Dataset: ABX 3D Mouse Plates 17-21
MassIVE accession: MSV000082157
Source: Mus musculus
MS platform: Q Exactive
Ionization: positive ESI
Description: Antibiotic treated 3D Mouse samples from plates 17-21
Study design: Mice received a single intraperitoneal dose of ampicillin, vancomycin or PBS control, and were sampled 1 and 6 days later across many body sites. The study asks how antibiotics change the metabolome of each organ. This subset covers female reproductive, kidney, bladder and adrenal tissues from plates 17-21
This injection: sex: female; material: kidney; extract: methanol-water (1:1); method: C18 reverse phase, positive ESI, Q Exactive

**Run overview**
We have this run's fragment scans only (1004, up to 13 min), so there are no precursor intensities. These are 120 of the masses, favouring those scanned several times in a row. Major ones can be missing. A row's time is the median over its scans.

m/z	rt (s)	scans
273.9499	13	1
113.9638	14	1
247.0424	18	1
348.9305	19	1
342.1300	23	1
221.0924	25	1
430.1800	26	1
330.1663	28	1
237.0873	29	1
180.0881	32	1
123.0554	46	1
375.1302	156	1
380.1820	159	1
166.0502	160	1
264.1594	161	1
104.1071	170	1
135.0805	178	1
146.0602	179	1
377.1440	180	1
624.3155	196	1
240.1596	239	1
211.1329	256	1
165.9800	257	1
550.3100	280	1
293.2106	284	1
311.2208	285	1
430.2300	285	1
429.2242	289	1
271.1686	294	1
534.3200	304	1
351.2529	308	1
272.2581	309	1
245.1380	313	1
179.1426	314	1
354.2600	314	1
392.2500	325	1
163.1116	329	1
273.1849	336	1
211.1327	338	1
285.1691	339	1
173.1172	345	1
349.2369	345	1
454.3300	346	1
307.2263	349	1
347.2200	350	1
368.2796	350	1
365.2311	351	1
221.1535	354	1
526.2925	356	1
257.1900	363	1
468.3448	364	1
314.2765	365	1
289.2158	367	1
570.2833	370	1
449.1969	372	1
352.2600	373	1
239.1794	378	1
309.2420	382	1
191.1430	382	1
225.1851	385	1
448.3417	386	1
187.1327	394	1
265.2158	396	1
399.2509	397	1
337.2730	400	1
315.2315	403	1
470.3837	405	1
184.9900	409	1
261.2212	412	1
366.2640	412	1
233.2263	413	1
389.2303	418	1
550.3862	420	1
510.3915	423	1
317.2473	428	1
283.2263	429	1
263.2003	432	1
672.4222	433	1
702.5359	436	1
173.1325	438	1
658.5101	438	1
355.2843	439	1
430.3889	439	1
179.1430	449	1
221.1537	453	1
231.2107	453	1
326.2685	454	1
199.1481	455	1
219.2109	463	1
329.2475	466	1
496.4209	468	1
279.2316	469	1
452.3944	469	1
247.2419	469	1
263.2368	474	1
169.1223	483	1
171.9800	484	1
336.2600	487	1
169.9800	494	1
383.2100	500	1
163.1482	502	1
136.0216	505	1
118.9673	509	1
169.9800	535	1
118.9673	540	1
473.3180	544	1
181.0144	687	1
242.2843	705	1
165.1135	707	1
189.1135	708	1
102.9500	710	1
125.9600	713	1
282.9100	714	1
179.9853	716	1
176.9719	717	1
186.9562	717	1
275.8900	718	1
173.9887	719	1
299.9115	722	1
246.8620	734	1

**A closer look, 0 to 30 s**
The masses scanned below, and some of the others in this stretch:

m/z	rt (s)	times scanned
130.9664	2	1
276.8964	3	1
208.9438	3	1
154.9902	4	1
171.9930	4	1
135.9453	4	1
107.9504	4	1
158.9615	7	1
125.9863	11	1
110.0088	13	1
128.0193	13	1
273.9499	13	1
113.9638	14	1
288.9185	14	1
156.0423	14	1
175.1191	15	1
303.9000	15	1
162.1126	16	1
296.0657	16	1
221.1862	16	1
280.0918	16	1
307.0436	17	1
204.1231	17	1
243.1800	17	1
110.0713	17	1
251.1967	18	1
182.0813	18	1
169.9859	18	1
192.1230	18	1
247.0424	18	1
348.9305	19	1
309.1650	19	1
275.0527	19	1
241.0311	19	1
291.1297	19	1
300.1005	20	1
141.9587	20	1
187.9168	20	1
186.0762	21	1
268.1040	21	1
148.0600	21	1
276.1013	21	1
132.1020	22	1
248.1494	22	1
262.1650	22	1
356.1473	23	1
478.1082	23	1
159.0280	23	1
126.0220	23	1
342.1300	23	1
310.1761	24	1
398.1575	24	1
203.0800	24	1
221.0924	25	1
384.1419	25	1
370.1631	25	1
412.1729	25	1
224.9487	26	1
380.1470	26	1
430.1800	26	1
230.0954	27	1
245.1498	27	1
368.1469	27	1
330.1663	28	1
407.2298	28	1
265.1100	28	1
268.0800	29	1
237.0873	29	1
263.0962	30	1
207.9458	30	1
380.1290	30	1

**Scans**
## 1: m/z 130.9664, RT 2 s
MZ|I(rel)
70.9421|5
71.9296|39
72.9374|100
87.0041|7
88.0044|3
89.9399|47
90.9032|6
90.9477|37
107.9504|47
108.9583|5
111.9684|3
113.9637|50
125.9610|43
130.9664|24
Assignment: Reads as inorganic or metal-containing ion.

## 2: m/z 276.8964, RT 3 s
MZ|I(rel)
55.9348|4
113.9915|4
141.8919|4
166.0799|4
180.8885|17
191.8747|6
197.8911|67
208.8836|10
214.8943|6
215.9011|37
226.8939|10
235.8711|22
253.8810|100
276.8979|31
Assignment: Reads as inorganic or metal-containing ion.

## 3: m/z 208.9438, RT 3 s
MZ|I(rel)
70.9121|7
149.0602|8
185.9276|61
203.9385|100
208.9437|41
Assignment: Reads as inorganic or metal-containing ion.

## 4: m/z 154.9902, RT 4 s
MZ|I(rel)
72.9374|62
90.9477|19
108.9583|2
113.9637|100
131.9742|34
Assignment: Reads as inorganic or metal-containing ion.

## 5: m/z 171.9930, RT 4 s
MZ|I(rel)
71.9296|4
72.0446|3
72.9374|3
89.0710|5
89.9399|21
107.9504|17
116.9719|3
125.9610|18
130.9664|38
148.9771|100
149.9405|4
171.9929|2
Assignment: Reads as inorganic or metal-containing ion.

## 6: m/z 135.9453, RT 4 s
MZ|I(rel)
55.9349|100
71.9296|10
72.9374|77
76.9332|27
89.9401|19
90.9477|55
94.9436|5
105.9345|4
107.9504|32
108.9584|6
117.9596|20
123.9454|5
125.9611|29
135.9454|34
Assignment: Reads as inorganic or metal-containing ion.

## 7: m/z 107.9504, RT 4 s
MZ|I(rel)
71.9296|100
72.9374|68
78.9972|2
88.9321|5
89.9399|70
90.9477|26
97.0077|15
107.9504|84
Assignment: Reads as inorganic or metal-containing ion.

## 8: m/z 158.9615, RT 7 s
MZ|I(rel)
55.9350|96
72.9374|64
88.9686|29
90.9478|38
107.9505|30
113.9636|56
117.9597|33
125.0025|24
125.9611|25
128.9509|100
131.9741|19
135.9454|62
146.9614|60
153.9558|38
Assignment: Reads as salt cluster ion.

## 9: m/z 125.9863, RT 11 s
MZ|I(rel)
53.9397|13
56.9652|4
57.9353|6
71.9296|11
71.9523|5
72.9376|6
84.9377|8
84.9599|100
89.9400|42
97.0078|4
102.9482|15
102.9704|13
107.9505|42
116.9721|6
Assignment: Reads as inorganic or metal-containing ion.

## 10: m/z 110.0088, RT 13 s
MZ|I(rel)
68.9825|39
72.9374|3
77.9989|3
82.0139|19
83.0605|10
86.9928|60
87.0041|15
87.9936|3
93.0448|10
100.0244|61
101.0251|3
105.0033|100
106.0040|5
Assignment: Probably not a sample metabolite as such: magnesium adduct ion, MgC3H4NO2+.

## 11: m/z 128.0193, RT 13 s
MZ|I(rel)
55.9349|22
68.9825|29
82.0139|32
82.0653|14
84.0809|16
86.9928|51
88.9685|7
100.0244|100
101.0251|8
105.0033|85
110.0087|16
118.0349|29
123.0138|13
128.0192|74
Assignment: Probably not a sample metabolite as such: magnesium adduct ion, MgC3H6NO3+.

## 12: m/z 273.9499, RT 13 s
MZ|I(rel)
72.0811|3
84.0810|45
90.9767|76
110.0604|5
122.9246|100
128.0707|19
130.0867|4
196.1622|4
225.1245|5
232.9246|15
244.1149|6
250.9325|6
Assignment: Reads as inorganic or metal-containing ion. This scan alone may not settle the call.

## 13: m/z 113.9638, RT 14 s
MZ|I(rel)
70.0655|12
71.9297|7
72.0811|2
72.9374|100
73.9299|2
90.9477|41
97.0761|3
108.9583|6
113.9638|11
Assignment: Probably not a sample metabolite as such: iron adduct ion, FeC2H4NO+.

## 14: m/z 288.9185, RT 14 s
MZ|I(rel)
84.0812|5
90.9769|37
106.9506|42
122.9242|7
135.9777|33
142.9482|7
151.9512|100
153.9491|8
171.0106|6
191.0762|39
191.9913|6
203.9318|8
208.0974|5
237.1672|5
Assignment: Reads as inorganic or metal-containing ion.

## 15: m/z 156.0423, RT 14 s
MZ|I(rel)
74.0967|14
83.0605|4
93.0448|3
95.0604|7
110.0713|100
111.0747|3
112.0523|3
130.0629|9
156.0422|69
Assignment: Reads as inorganic or metal-containing ion. This scan alone may not settle the call.

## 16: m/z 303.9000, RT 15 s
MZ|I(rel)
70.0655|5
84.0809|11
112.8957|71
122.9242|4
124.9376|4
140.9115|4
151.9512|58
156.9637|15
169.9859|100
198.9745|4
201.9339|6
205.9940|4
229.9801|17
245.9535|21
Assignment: Reads as inorganic or metal-containing ion.

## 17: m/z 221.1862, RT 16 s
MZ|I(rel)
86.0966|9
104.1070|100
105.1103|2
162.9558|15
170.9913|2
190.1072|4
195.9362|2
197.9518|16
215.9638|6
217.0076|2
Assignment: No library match. Tentative formulas, best first: C10H25N2O3+, score 0.13. By mass alone: 104.1070 C5H14NO+, 86.0966 C5H12N+. Often a marker: 104.1070 (choline); isomers are possible.

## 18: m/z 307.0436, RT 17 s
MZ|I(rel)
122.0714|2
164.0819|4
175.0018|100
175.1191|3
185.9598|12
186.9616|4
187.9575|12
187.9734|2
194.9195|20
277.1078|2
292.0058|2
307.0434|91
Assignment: [M+K]+ of C10H12N4O5; best candidate, uncertain: Inosine, O=c1nc[nH]c2c1ncn2C1OC(CO)C(O)C1O. Another ion of the same compound would help confirm this.
Peak assignments:
175.0018 = C5H4KN4O+
307.0434 = C10H12KN4O5+ (precursor)

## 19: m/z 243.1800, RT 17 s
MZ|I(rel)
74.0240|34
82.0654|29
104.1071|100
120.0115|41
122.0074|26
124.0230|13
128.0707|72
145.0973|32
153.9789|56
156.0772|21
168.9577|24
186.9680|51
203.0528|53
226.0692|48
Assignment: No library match. Formula: undetermined. By mass alone: 145.0973 C6H13N2O2+, 128.0707 C6H10NO2+, 104.1071 C5H14NO+, 82.0654 C5H8N+, 74.0240 C2H4NO2+. Often a marker: 104.1071 (choline); isomers are possible.

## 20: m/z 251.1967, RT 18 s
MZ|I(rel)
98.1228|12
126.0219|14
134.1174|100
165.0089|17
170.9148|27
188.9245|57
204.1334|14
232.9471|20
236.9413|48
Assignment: The ion is C11H27N2O4+. This scan alone may not settle the call.

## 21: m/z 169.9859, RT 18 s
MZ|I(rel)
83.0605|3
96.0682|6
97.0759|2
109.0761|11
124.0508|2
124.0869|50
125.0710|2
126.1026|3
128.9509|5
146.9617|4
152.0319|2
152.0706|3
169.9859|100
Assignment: Reads as inorganic or metal-containing ion. This scan alone may not settle the call.

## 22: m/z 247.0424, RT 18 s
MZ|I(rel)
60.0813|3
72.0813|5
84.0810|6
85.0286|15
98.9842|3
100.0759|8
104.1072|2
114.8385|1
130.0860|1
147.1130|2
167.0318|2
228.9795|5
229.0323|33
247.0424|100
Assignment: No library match. Formula: undetermined. Losses from the precursor: H2O to 229.0323. By mass alone: 85.0286 C4H5O2+. Often a marker: 85.0286 (the acylcarnitine marker); isomers are possible.

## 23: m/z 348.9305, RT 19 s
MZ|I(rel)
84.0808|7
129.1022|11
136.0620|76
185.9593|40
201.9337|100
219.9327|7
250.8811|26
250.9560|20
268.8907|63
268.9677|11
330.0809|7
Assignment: Reads as inorganic or metal-containing ion.

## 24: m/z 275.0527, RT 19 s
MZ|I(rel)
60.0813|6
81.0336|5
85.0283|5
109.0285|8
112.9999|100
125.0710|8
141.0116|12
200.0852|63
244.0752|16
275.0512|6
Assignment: [M+H]+ of C7H15O9P; best candidate, uncertain: COP(=O)(O)OC1C(O)C(O)C(O)C(O)C1O.
Peak assignments:
81.0336 = C5H5O+
85.0283 = C4H5O2+
109.0285 = C6H5O2+
112.9999 = CH6O4P+
275.0512 = C7H16O9P+ (precursor)
Chance of each structure for C7H15O9P [M+H]+:
COP(=O)(O)OC1C(O)C(O)C(O)C(O)C1O, p=54%
O=P(O)(O)COC1OC(CO)C(O)C(O)C1O, p=3%
something else, p=43%

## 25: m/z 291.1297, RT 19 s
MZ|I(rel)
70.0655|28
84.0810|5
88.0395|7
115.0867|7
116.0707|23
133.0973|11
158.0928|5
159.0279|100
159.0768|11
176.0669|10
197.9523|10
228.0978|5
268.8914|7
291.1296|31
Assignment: [M+H]+ of C10H18N4O6, probably Argininosuccinic acid, N=C(NCCCC(N)C(=O)O)NC(CC(=O)O)C(=O)O. Likely class: Carboxylic acids and derivatives.
Peak assignments:
70.0655 = C4H8N+
84.0810 = C5H10N+
88.0395 = C3H6NO2+
115.0867 = C5H11N2O+
116.0707 = C5H10NO2+ (piece *CCCC(N)C(=O)O)
133.0973 = C5H13N2O2+ (piece *NCCCC(N)C(=O)O)
158.0928 = C6H12N3O2+ (piece *C(=N)NCCCC(N)C(=O)O)
159.0279 = C6H7O5+
159.0768 = C6H11N2O3+
176.0669 = C5H10N3O4+ (piece *NC(=N)NC(CC(=O)O)C(=O)O)
228.0978 = C9H14N3O4+ (loss of CH5NO2)
291.1296 = C10H19N4O6+ (precursor)
Chance of each structure for C10H18N4O6 [M+H]+:
Argininosuccinic acid, N=C(NCCCC(N)C(=O)O)NC(CC(=O)O)C(=O)O, p=86%
something else, p=14%

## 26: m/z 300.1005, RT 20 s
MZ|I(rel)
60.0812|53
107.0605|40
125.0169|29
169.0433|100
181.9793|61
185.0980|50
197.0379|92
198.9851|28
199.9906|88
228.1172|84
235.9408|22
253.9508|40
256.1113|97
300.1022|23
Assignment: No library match. Formula: undetermined. Losses from the precursor: CO2 to 256.1113. By mass alone: 107.0605 C6H7N2+, 60.0812 C3H10N+.

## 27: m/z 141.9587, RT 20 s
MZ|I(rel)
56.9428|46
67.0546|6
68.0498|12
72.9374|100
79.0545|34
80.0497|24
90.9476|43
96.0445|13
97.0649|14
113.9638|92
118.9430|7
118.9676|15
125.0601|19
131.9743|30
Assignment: Reads as inorganic or metal-containing ion.

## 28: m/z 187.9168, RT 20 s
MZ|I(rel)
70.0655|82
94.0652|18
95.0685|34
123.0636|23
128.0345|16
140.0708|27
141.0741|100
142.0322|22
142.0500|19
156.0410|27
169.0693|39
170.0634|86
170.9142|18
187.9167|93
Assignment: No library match. Formula: undetermined.

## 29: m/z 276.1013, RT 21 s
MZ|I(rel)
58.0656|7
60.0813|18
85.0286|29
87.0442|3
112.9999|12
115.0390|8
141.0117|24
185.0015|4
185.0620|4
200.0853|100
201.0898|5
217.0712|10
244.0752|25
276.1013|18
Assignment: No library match. Tentative formulas, best first: C10H18N3O4S+, score 0.44. Losses from the precursor: CH4O to 244.0752. By mass alone: 115.0390 C5H7O3+, 85.0286 C4H5O2+, 60.0813 C3H10N+, 58.0656 C3H8N+. Often a marker: 85.0286 (the acylcarnitine marker); isomers are possible.

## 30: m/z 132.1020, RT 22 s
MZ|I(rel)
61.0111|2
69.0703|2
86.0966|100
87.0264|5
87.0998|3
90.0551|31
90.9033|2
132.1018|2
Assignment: Tentatively Leucine, CC(C)CC(N)C(=O)O or a related isomer (C6H13NO2, [M+H]+). Likely class: Carboxylic acids and derivatives.
Peak assignments:
86.0966 = C5H12N+ (loss of CH2O2)
90.0551 = C3H8NO2+ (loss of C3H6)
132.1018 = C6H14NO2+ (precursor)

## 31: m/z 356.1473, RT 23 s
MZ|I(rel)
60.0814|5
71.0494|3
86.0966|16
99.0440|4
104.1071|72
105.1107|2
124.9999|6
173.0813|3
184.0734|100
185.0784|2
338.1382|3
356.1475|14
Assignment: Tentatively the lipid LPC 5:1;O (C13H26NO8P, [M+H]+).
Peak assignments:
60.0814 = C3H10N+
86.0966 = C5H12N+
99.0440 = C5H7O2+
104.1071 = C5H14NO+
124.9999 = C2H6O4P+
184.0734 = C5H15NO4P+
356.1475 = C13H27NO8P+ (precursor)

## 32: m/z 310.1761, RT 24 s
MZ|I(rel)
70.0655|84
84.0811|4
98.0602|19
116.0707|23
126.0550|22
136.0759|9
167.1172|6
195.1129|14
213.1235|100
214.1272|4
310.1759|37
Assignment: The ion is C15H24N3O4+. Likely class: Polypeptides.
Peak assignments:
70.0655 = C4H8N+
98.0602 = C5H8NO+
116.0707 = C5H10NO2+
126.0550 = C6H8NO2+
136.0759 = C8H10NO+
167.1172 = C9H15N2O+
195.1129 = C10H15N2O2+
213.1235 = C10H17N2O3+ (loss of C5H7NO)
310.1759 = C15H24N3O4+ (precursor)

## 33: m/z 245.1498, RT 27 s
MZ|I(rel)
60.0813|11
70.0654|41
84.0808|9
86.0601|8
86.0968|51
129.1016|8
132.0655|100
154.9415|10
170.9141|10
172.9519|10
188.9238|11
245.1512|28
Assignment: Ion C11H21N2O4+, likely [M+H]+ of C11H20N2O4; structure open. Likely class: Carboxylic acids and derivatives.
Peak assignments:
60.0813 = C3H10N+
70.0654 = C4H8N+
84.0808 = C5H10N+
86.0601 = C4H8NO+
86.0968 = C5H12N+
129.1016 = C6H13N2O+
132.0655 = C5H10NO3+
245.1512 = C11H21N2O4+ (precursor)
Chance of each structure for C11H20N2O4 [M+H]+:
CC(C)CC(N)C(=O)N1CC(O)CC1C(=O)O, p=27%
isoleucyl-hydroxyproline, CCC(C)C(N)C(=O)N1CC(O)CC1C(=O)O, p=22%
something else, p=51%

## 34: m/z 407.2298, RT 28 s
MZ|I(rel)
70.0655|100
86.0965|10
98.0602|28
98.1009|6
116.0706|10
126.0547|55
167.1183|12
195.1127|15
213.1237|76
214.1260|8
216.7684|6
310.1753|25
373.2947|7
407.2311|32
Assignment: Ion C20H31N4O5+, likely [M+H]+ of C20H30N4O5; structure open.
Peak assignments:
70.0655 = C4H8N+
86.0965 = C5H12N+
98.0602 = C5H8NO+
116.0706 = C5H10NO2+
126.0547 = C6H8NO2+
167.1183 = C9H15N2O+
195.1127 = C10H15N2O2+
213.1237 = C10H17N2O3+
310.1753 = C15H24N3O4+ (loss of C5H7NO)
407.2311 = C20H31N4O5+ (precursor)
Chance of each structure for C20H30N4O5 [M+H]+:
O=C(O)C1CCCN1C(=O)C1CCCN1C(=O)C1CCCN1C(=O)C1CCCN1 (in silico), p=22%
O=C(OC(=O)C1CCCN1C(=O)C1CCCN1)C1CCCN1C(=O)C1CCCN1, p=4%
something else, p=74%

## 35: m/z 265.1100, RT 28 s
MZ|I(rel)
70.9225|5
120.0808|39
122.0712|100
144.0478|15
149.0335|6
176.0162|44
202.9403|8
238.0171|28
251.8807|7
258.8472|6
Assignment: The ion is C12H17N4OS+. Likely class: Diazines.
Peak assignments:
120.0808 = C8H10N+
122.0712 = C6H8N3+
144.0478 = C6H10NOS+
176.0162 = C9H6NOS+ (loss of C3H11N3)

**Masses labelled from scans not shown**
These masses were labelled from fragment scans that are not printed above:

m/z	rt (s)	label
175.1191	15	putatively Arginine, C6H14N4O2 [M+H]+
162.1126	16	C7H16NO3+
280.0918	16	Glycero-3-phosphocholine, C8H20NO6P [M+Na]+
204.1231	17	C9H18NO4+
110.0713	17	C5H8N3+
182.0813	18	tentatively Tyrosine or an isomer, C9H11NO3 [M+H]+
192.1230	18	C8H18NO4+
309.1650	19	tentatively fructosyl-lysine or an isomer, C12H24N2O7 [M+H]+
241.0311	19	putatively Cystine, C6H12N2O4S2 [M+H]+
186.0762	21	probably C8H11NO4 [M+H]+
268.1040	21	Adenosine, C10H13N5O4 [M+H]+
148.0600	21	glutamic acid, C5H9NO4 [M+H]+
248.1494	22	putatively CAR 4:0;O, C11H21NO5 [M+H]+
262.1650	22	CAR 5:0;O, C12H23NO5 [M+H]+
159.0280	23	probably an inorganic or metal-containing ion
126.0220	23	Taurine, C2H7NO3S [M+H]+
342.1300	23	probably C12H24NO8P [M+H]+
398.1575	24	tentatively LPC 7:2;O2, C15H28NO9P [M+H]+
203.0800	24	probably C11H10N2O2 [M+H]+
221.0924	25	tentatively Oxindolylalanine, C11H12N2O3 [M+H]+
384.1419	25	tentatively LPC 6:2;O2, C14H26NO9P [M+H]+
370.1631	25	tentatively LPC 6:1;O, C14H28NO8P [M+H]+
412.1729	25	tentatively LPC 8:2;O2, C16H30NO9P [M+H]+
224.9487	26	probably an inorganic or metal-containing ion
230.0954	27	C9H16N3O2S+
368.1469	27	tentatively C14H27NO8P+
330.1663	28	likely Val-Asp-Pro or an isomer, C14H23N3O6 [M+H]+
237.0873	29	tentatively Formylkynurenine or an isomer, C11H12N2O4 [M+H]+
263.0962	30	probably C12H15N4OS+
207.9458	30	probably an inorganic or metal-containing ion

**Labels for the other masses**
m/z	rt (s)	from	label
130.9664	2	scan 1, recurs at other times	probably an inorganic or metal-containing ion (perhaps background, or a peak's tail)
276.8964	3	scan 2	probably an inorganic or metal-containing ion
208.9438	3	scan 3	probably an inorganic or metal-containing ion
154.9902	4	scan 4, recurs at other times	probably an inorganic or metal-containing ion (perhaps background, or a peak's tail)
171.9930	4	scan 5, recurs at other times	probably an inorganic or metal-containing ion (perhaps background, or a peak's tail)
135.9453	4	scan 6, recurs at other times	probably an inorganic or metal-containing ion (perhaps background, or a peak's tail)
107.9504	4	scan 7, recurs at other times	probably an inorganic or metal-containing ion (perhaps background, or a peak's tail)
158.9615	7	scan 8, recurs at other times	probably a salt cluster ion (perhaps background, or a peak's tail)
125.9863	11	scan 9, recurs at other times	probably an inorganic or metal-containing ion (perhaps background, or a peak's tail)
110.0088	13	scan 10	probably a magnesium adduct ion
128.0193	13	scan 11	probably a magnesium adduct ion
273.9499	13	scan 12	probably an inorganic or metal-containing ion
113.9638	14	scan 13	probably an iron adduct ion
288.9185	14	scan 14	probably an inorganic or metal-containing ion
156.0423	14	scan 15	probably an inorganic or metal-containing ion
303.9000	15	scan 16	probably an inorganic or metal-containing ion
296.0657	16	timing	probably [M+K]+ of the molecule that gives 280.0918 (Glycero-3-phosphocholine)
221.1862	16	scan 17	no label
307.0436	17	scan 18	tentatively Inosine, C10H12N4O5 [M+K]+
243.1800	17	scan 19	no label
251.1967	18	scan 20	probably C11H27N2O4+
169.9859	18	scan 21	probably an inorganic or metal-containing ion
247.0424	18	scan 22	no label
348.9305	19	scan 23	probably an inorganic or metal-containing ion
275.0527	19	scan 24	tentatively COP(=O)(O)OC1C(O)C(O)C(O)C(O)C1O, C7H15O9P [M+H]+
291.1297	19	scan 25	likely Argininosuccinic acid, C10H18N4O6 [M+H]+
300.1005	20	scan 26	no label
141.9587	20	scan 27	probably an inorganic or metal-containing ion
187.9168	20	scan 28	no label
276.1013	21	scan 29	no label
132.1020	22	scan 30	tentatively Leucine or an isomer, C6H13NO2 [M+H]+
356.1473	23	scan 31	tentatively LPC 5:1;O, C13H26NO8P [M+H]+
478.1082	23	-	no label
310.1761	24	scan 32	C15H24N3O4+
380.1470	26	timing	probably [M+H-H2O]+ of the molecule that gives 398.1575 (tentatively LPC 7:2;O2)
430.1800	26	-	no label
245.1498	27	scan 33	probably C11H20N2O4 [M+H]+
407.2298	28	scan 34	probably C20H30N4O5 [M+H]+
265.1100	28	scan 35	C12H17N4OS+
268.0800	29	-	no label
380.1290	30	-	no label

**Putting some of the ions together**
- At 16 s, 2 masses probably come from one molecule, Glycero-3-phosphocholine (C8H20NO6P): 280.0918 [M+Na]+ and 296.0657 [M+K]+.
- At 24 s, 2 masses probably come from one molecule, tentatively LPC 7:2;O2 (C15H28NO9P): 398.1575 [M+H]+ and 380.1470 [M+H-H2O]+.